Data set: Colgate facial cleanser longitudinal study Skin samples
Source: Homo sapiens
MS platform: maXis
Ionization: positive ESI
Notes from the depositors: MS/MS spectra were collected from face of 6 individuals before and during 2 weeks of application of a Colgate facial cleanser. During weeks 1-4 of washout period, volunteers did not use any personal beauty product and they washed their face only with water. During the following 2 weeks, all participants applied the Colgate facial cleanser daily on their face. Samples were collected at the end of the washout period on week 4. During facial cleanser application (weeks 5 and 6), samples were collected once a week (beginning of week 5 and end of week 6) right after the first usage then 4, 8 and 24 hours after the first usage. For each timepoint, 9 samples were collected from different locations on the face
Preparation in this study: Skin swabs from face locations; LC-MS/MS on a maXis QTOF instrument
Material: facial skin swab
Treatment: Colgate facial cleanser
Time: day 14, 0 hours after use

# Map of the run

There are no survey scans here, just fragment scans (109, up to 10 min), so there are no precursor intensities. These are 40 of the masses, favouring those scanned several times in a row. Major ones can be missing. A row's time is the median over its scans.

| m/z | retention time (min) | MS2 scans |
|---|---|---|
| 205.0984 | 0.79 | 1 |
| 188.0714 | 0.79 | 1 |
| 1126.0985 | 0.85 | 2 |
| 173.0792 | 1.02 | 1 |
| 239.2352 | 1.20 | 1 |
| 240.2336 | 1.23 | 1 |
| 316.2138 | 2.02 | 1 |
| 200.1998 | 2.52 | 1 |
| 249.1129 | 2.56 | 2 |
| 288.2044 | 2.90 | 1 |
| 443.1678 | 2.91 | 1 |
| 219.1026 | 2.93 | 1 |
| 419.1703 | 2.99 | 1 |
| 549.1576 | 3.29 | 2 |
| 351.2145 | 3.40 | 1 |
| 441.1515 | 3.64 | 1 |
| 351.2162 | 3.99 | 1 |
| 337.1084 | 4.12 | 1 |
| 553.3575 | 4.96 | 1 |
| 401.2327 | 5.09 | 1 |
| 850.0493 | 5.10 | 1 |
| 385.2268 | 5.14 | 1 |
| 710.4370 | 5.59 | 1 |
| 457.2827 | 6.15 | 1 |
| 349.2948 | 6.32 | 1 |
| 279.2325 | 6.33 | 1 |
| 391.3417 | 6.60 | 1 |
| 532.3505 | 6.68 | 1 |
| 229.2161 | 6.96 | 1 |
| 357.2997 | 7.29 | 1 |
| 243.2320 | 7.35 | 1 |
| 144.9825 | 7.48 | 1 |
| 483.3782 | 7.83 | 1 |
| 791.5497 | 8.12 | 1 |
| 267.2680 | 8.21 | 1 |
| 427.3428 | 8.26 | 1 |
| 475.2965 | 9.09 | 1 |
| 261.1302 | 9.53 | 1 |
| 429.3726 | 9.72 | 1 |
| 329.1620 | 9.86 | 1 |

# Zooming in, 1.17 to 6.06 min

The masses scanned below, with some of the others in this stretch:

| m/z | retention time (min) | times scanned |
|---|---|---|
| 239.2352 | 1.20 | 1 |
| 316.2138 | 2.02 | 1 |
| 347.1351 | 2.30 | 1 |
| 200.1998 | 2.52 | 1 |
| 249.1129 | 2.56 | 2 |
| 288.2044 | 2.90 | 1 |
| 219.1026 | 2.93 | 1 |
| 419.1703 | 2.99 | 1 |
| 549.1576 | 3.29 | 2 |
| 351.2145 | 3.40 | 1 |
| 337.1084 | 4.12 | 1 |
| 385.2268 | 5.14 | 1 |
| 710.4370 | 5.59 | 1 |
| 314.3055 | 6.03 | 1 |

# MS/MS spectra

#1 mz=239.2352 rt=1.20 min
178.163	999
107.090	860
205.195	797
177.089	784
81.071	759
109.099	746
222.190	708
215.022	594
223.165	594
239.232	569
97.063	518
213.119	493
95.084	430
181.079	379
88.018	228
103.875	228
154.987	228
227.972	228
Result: Tentative composition C16H31O+. A better scan would help confirm this.

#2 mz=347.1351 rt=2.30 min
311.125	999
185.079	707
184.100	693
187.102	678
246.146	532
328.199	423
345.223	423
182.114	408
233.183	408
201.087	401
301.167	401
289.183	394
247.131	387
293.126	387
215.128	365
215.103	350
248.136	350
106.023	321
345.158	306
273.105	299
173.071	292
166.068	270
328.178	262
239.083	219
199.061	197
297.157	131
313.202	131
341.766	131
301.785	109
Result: Tentative composition C15H23O9+. A better scan would help confirm this. Some main peaks are unassigned, so the spectrum may be mixed.

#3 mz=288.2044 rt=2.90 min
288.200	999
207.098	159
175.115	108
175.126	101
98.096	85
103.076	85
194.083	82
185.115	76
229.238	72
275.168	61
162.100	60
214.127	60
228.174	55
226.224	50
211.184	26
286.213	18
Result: By mass alone: 98.096 C6H12N+.

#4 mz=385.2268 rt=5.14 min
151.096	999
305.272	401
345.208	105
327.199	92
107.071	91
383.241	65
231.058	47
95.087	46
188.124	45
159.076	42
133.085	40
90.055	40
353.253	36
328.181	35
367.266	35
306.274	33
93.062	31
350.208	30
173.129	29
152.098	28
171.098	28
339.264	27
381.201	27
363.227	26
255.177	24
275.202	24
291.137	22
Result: Likely formula C17H36O7S ([M+H]+, ion C17H37O7S+). A better scan would help confirm this. Estimated probability 0.79.
Structure candidates for C17H36O7S [M+H]+, most likely first: 2-[2-(2-undecoxyethoxy)ethoxy]ethyl hydrogen sulfate, CCCCCCCCCCCOCCOCCOCCOS(=O)(=O)O 43% | other 57%
Annotated peaks: 151.096 C6H15O4+ | 133.085 C6H13O3+ | 107.071 C4H11O3+

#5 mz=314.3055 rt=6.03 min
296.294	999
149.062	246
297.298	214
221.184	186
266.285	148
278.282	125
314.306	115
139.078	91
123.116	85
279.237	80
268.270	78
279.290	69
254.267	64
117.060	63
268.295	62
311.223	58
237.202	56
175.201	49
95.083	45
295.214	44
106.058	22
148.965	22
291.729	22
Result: Likely formula C19H39NO2 ([M+H]+, ion C19H40NO2+). A better scan would help confirm this. Estimated probability 0.74.
Annotated peaks: 314.306 precursor | 296.294 C19H38NO+ loss of H2O | 278.282 C19H36N+ loss of 2 H2O | 266.285 C18H36N+ loss of CH4O2 | 123.116 C9H15+

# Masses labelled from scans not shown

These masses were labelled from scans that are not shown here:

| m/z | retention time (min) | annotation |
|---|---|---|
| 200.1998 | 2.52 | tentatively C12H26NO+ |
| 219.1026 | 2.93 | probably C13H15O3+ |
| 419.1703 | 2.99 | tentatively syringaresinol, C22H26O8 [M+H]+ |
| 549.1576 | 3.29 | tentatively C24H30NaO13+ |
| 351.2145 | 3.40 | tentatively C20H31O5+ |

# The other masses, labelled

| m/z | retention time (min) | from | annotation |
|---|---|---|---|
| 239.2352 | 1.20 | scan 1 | tentatively C16H31O+ |
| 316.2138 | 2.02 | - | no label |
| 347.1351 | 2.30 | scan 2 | tentatively C15H23O9+ (the spectrum may be mixed) |
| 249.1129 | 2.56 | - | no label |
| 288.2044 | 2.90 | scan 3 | no label |
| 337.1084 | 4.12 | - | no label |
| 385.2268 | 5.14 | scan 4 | probably C17H36O7S [M+H]+ |
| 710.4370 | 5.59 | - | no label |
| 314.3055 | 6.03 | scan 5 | probably C19H39NO2 [M+H]+ |